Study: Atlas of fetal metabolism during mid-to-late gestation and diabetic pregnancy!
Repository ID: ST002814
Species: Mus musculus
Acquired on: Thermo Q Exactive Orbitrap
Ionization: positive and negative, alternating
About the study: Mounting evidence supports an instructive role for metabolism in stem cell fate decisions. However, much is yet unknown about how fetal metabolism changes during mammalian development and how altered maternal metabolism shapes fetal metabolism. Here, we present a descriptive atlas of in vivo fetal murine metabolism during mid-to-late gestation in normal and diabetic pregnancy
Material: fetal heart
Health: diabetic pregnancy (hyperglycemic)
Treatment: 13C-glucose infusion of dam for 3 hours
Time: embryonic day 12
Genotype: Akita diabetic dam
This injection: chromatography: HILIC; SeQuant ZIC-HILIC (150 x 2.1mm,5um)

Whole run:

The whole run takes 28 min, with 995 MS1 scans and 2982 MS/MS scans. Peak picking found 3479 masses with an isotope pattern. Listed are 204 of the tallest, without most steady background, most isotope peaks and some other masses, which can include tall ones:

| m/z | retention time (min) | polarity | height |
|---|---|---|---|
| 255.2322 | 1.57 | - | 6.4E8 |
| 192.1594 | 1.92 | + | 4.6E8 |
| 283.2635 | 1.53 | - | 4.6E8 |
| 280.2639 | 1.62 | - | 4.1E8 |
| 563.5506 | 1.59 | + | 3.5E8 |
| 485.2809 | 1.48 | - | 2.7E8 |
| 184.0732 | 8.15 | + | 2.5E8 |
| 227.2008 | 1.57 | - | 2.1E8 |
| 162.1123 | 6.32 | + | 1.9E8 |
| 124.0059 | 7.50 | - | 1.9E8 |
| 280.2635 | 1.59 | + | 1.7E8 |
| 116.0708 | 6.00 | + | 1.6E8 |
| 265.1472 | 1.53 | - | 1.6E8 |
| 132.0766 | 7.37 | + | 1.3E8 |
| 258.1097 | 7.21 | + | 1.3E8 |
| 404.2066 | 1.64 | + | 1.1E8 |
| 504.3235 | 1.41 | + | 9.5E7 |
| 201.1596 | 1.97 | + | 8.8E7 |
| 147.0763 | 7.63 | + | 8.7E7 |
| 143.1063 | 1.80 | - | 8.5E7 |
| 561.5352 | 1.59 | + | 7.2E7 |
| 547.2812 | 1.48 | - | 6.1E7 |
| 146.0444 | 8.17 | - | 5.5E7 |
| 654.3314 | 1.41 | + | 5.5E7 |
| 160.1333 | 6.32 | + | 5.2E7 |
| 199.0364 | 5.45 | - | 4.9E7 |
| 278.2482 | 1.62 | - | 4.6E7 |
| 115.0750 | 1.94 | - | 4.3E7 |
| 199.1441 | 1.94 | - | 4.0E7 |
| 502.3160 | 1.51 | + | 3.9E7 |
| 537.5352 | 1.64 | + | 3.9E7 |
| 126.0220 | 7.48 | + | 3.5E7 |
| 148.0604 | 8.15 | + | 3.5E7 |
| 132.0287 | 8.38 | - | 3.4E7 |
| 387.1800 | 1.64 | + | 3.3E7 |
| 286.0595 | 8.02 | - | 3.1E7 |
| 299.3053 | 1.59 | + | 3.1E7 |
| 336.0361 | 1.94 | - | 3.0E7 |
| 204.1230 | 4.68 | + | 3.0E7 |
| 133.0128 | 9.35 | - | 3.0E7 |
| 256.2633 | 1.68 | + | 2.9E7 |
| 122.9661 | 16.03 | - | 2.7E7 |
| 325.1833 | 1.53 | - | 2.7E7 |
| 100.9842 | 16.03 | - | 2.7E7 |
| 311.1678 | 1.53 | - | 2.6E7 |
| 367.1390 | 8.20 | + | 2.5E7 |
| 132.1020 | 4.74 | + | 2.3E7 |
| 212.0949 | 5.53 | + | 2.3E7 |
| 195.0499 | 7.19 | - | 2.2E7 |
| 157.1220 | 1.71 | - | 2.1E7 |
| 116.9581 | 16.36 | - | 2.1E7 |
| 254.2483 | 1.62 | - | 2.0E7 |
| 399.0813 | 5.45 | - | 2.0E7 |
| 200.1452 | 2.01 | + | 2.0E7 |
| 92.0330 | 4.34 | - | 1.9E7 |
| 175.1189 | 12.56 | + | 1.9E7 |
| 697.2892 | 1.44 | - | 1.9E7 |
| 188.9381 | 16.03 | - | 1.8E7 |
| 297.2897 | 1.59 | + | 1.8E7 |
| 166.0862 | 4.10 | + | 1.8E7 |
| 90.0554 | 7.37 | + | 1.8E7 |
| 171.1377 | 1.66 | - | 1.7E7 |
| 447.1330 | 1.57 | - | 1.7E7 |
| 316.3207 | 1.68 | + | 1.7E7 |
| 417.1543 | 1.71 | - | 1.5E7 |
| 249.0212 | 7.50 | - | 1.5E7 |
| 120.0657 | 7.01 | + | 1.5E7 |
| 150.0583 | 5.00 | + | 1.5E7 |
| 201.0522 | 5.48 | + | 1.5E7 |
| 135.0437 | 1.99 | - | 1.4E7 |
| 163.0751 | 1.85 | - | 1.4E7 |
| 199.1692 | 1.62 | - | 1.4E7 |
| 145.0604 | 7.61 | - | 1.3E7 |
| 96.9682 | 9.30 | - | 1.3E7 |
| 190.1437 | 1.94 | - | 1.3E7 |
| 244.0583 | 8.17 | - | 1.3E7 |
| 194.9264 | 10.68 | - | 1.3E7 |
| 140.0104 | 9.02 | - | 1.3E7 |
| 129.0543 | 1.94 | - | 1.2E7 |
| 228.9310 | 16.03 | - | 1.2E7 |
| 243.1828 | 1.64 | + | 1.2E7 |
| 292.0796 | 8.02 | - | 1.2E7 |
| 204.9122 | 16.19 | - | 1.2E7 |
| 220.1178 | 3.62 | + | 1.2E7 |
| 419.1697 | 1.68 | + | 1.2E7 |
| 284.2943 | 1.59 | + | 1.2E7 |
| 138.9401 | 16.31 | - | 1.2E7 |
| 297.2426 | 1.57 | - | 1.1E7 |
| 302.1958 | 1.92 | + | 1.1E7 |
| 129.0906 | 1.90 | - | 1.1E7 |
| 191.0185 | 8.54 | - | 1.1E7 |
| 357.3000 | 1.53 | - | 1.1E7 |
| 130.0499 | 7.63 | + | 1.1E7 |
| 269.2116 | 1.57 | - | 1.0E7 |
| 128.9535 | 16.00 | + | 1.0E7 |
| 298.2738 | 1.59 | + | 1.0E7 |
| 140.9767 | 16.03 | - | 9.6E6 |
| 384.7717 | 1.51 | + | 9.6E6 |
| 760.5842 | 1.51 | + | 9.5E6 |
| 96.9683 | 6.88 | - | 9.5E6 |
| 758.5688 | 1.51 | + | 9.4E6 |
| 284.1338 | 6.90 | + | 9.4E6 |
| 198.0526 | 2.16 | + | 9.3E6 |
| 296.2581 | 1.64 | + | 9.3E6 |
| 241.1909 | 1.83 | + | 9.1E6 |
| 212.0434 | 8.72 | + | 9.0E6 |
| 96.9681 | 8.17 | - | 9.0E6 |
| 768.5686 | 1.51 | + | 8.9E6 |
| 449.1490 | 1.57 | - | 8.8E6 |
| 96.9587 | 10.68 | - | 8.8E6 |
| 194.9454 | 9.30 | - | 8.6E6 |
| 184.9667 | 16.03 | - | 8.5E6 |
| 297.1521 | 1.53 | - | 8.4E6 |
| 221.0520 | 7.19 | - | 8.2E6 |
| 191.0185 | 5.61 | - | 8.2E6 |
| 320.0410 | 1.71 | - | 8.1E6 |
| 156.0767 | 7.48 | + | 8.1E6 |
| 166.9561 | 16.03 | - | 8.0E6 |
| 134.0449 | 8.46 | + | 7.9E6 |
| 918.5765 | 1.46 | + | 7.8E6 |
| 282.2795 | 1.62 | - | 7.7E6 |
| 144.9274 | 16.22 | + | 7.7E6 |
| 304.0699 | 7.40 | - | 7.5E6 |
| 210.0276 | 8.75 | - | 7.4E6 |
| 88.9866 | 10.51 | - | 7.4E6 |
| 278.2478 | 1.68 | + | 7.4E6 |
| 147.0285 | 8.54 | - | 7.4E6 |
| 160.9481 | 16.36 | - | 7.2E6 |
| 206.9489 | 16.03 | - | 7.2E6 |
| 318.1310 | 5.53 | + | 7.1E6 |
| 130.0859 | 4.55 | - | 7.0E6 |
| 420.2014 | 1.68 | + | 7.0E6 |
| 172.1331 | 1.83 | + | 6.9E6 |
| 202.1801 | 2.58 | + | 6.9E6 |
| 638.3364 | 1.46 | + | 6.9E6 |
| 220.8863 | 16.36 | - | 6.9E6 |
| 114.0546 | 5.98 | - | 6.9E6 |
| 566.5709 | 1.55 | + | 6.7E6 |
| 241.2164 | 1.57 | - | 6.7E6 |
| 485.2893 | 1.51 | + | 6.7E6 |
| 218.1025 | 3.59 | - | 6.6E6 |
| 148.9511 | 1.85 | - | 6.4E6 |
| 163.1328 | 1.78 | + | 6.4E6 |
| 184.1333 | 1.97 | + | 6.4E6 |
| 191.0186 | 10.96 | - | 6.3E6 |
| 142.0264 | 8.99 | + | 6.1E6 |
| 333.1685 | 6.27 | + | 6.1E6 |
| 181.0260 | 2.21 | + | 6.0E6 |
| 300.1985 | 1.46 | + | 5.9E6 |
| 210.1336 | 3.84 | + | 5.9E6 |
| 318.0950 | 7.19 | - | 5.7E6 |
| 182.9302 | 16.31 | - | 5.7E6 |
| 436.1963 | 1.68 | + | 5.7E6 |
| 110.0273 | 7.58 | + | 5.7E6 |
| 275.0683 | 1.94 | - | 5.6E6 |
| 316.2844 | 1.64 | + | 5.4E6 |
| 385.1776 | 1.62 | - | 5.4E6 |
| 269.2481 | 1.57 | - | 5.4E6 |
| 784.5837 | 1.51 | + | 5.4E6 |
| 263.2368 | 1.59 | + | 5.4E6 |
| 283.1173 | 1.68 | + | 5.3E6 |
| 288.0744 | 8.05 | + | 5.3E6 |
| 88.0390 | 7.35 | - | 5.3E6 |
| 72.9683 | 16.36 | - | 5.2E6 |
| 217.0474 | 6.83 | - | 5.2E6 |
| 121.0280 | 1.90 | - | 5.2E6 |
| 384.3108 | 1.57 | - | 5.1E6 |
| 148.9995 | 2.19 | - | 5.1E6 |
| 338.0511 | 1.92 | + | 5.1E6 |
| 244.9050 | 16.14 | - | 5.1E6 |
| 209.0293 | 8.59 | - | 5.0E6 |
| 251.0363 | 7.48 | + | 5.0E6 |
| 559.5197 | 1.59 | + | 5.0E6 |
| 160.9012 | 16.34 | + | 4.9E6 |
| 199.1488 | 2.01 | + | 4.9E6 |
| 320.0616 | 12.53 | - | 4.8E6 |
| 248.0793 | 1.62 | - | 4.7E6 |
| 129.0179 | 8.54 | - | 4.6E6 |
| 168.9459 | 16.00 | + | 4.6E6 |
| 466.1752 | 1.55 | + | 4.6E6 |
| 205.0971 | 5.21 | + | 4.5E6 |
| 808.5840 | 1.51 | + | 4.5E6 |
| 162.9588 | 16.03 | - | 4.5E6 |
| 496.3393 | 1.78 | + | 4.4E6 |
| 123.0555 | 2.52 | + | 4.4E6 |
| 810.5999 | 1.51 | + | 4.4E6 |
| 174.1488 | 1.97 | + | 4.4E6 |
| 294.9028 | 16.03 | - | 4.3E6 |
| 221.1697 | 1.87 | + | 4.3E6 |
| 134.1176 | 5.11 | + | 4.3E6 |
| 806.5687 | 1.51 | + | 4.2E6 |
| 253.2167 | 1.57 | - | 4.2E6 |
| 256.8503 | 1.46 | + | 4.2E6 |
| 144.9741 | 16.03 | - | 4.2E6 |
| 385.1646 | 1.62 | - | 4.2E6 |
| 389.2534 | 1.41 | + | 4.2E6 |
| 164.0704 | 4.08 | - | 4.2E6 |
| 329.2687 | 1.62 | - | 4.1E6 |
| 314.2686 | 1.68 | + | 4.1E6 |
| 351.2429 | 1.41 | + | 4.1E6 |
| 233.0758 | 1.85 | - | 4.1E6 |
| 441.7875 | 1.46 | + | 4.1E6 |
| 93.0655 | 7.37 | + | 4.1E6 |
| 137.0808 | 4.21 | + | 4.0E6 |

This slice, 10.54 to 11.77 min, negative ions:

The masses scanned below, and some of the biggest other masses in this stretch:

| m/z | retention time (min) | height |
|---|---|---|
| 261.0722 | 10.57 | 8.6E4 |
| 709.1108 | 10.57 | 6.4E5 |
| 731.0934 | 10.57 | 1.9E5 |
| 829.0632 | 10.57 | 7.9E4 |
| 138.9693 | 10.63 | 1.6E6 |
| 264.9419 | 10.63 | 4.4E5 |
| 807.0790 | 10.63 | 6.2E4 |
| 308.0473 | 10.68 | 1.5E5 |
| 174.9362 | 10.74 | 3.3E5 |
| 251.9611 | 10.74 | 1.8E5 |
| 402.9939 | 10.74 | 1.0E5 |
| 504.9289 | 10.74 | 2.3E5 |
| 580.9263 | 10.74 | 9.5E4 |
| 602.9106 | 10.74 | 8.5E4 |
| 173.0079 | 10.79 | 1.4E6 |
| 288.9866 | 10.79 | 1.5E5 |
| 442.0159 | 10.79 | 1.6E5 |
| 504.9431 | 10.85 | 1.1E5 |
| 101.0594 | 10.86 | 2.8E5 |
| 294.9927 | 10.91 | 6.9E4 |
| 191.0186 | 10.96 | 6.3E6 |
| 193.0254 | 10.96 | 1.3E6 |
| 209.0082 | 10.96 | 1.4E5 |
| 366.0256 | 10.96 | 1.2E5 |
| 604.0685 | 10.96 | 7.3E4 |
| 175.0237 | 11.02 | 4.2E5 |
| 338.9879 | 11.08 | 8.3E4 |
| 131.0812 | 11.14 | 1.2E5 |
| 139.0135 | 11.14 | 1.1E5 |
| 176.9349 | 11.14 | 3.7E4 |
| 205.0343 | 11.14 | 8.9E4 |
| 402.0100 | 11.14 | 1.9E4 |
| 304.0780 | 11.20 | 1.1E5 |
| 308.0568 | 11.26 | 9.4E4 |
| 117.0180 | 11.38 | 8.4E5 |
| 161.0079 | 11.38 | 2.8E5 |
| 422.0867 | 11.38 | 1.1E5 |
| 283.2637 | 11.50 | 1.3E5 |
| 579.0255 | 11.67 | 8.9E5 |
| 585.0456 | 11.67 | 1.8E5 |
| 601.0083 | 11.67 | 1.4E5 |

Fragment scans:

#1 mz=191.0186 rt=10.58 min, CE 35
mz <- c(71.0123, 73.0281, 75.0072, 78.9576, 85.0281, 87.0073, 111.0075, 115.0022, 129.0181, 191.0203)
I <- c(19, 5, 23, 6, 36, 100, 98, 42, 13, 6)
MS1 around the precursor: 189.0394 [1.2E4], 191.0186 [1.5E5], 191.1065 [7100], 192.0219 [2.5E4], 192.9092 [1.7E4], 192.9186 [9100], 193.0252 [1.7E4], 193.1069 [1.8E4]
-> Tentatively Citric acid, O=C(O)CC(O)(CC(=O)O)C(=O)O (C6H8O7, [M-H]-).

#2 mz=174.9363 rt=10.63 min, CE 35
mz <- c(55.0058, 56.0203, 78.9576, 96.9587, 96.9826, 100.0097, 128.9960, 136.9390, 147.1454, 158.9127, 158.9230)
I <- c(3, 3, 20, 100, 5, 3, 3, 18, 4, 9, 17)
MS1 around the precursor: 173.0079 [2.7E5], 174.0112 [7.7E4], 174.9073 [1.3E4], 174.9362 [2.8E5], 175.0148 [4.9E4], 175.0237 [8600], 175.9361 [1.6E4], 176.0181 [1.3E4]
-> Likely inorganic or metal-containing ion. (p = 0.80)

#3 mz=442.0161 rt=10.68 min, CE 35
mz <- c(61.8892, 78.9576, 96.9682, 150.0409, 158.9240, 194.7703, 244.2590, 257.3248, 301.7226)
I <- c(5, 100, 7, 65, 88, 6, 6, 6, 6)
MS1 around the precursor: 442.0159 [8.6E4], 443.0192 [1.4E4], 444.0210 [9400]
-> [M-H]- of C10H15N5O11P2, probably Guanosine diphosphate, Nc1nc(=O)c2ncn(C3OC(COP(=O)(O)OP(=O)(O)O)C(O)C3O)c2[nH]1.

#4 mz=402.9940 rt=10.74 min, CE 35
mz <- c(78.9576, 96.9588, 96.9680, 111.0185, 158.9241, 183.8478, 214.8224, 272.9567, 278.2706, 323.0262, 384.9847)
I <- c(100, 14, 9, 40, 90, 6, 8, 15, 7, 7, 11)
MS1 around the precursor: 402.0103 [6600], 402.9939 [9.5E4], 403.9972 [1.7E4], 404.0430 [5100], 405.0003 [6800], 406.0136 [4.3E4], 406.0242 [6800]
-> Ion formula C9H13N2O12P2-; adduct and structure open.

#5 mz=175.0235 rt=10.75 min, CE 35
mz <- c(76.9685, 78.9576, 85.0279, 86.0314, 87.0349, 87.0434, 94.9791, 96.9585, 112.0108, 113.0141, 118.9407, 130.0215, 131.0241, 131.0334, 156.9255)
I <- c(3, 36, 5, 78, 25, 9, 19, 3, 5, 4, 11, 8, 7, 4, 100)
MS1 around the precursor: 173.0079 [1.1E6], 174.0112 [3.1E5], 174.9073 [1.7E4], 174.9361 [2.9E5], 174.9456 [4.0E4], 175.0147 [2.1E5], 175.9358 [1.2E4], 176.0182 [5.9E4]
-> Best ion formula, uncertain: C6H7O6-. The call may need more than this one scan. Much of the strong signal is not assigned to this ion. The spectrum may be mixed.

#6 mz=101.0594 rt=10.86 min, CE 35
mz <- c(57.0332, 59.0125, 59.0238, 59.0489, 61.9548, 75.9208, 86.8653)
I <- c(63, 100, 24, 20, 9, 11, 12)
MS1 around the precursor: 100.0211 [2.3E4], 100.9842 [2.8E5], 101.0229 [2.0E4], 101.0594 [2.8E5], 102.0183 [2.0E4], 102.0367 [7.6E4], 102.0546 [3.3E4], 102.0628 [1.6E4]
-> Mass differences fit C3H6 to 59.0125. The spectrum may be mixed.

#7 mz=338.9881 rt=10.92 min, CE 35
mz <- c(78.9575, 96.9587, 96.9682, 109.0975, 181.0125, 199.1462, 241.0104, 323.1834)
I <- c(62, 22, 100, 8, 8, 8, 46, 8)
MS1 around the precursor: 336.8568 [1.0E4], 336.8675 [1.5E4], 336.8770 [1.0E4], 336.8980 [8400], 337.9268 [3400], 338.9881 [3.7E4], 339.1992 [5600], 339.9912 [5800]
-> Ion formula C6H13O12P2-; adduct and structure open. This scan alone may not settle the call.

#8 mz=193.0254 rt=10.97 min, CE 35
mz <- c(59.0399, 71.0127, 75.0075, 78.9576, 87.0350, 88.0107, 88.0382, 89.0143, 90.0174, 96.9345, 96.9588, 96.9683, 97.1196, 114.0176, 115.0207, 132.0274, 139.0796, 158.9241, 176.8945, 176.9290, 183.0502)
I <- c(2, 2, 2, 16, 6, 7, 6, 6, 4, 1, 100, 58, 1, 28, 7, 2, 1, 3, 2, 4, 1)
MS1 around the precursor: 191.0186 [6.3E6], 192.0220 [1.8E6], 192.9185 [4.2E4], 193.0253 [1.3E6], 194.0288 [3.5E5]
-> Best ion formula, uncertain: C6H7O7-. The selected precursor is its M+2 isotope peak.

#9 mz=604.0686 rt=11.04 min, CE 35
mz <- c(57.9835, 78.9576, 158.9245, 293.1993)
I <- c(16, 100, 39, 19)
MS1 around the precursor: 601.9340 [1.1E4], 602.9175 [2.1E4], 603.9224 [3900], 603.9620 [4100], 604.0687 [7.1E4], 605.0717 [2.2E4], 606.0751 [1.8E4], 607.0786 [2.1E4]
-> Ion formula C16H24N5O16P2-; adduct and structure open.

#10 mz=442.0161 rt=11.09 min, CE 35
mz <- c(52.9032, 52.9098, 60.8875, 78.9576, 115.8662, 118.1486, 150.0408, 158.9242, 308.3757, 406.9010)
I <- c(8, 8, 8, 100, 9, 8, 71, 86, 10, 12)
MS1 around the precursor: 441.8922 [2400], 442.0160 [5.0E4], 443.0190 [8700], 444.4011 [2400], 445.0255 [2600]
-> [M-H]- of C10H15N5O11P2, probably Guanosine diphosphate, Nc1nc(=O)c2ncn(C3OC(COP(=O)(O)OP(=O)(O)O)C(O)C3O)c2[nH]1.

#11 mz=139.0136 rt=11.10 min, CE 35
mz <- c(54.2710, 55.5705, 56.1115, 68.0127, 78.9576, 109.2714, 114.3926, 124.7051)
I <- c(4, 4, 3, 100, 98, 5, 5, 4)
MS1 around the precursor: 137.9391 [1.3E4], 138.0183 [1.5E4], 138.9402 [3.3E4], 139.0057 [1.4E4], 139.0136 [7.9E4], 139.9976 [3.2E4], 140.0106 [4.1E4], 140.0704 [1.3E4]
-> Likely inorganic or metal-containing ion. This scan alone may not settle the call. (p = 0.78)

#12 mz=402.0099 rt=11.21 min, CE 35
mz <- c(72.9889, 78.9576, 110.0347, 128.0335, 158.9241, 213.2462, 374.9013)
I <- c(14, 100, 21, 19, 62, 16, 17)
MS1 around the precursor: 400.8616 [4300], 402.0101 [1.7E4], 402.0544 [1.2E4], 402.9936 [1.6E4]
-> Ion formula C9H14N3O11P2-; adduct and structure open. This scan alone may not settle the call.

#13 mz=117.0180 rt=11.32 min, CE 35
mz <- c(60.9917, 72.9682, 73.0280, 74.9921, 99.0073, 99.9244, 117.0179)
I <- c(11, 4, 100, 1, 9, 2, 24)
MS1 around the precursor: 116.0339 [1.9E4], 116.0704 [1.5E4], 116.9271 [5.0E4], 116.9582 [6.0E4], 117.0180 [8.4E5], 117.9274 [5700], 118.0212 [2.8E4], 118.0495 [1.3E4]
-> Likely inorganic or metal-containing ion. This scan alone may not settle the call. (p = 0.71)

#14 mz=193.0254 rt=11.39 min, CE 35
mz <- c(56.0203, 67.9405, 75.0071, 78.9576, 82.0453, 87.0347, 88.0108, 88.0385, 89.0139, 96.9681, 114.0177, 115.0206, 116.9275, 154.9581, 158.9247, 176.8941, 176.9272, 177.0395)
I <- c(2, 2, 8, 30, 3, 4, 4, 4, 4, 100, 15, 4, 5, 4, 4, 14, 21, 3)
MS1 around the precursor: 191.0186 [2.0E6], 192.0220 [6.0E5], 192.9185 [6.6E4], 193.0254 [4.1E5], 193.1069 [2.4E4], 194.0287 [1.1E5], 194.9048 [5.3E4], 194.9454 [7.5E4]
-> Likely inorganic or metal-containing ion. (p = 0.80)

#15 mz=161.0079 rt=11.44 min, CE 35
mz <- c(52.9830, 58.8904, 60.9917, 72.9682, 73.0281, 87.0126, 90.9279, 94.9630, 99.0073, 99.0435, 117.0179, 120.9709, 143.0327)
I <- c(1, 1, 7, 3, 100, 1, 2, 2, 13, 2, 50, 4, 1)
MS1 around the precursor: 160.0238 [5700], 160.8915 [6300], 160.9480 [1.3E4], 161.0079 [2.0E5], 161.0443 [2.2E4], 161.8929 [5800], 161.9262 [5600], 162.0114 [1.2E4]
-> Ion formula C5H5O6-; adduct and structure open.

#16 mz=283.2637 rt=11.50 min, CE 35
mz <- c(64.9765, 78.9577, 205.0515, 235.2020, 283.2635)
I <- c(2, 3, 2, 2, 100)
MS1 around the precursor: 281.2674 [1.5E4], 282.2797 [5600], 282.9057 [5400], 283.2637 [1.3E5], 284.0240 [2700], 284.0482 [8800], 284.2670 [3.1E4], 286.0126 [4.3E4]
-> Best ion formula, uncertain: C18H35O2-.

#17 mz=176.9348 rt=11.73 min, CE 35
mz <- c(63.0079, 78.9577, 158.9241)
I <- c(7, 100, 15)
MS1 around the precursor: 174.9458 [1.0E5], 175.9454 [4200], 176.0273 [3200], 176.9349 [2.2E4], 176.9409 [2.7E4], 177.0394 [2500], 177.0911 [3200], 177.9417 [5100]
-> Likely inorganic or metal-containing ion. This scan alone may not settle the call. (p = 0.78) The spectrum may be mixed.

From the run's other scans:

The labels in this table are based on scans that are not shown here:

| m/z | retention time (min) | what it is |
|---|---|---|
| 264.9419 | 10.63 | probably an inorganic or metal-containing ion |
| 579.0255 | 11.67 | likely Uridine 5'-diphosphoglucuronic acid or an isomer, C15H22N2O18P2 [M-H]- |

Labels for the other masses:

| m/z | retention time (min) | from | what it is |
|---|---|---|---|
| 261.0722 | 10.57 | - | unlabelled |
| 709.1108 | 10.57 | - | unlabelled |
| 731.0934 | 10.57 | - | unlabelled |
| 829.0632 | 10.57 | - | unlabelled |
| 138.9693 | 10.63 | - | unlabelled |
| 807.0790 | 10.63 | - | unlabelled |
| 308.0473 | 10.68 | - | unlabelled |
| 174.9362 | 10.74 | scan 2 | probably an inorganic or metal-containing ion |
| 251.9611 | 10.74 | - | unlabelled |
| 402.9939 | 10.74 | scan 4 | probably C9H13N2O12P2- |
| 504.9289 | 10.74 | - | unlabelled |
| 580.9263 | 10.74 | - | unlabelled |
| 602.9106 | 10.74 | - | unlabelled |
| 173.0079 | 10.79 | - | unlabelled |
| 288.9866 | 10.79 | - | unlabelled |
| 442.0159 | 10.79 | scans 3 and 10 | likely Guanosine diphosphate, C10H15N5O11P2 [M-H]- |
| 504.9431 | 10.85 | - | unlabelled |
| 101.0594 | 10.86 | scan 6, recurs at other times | unlabelled (perhaps background, or a peak's tail) |
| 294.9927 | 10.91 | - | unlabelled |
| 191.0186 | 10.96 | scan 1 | tentatively Citric acid, C6H8O7 [M-H]- |
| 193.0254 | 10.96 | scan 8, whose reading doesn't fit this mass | unlabelled |
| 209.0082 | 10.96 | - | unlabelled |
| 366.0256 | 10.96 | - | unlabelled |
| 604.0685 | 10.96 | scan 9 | probably C16H24N5O16P2- |
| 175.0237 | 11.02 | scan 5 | tentatively C6H7O6- (the spectrum may be mixed) |
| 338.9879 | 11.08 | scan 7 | probably C6H13O12P2- |
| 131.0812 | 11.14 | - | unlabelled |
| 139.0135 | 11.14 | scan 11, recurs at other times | probably an inorganic or metal-containing ion (perhaps background, or a peak's tail) |
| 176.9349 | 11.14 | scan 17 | probably an inorganic or metal-containing ion |
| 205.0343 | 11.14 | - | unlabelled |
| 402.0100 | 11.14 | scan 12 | probably C9H14N3O11P2- |
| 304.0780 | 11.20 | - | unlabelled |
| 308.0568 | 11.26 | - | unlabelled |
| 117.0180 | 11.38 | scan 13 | probably an inorganic or metal-containing ion |
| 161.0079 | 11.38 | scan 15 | probably C5H5O6- |
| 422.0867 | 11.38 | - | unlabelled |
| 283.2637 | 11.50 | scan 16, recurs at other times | tentatively C18H35O2- (perhaps background, or a peak's tail) |
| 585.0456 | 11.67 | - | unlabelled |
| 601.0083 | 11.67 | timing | probably [M+Na-2H]- of the molecule that gives 579.0255 (likely Uridine 5'-diphosphoglucuronic acid or an isomer) |

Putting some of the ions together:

- At 11.67 min, 2 masses probably come from one molecule, likely Uridine 5'-diphosphoglucuronic acid or an isomer (C15H22N2O18P2): 579.0255 [M-H]- and 601.0083 [M+Na-2H]-.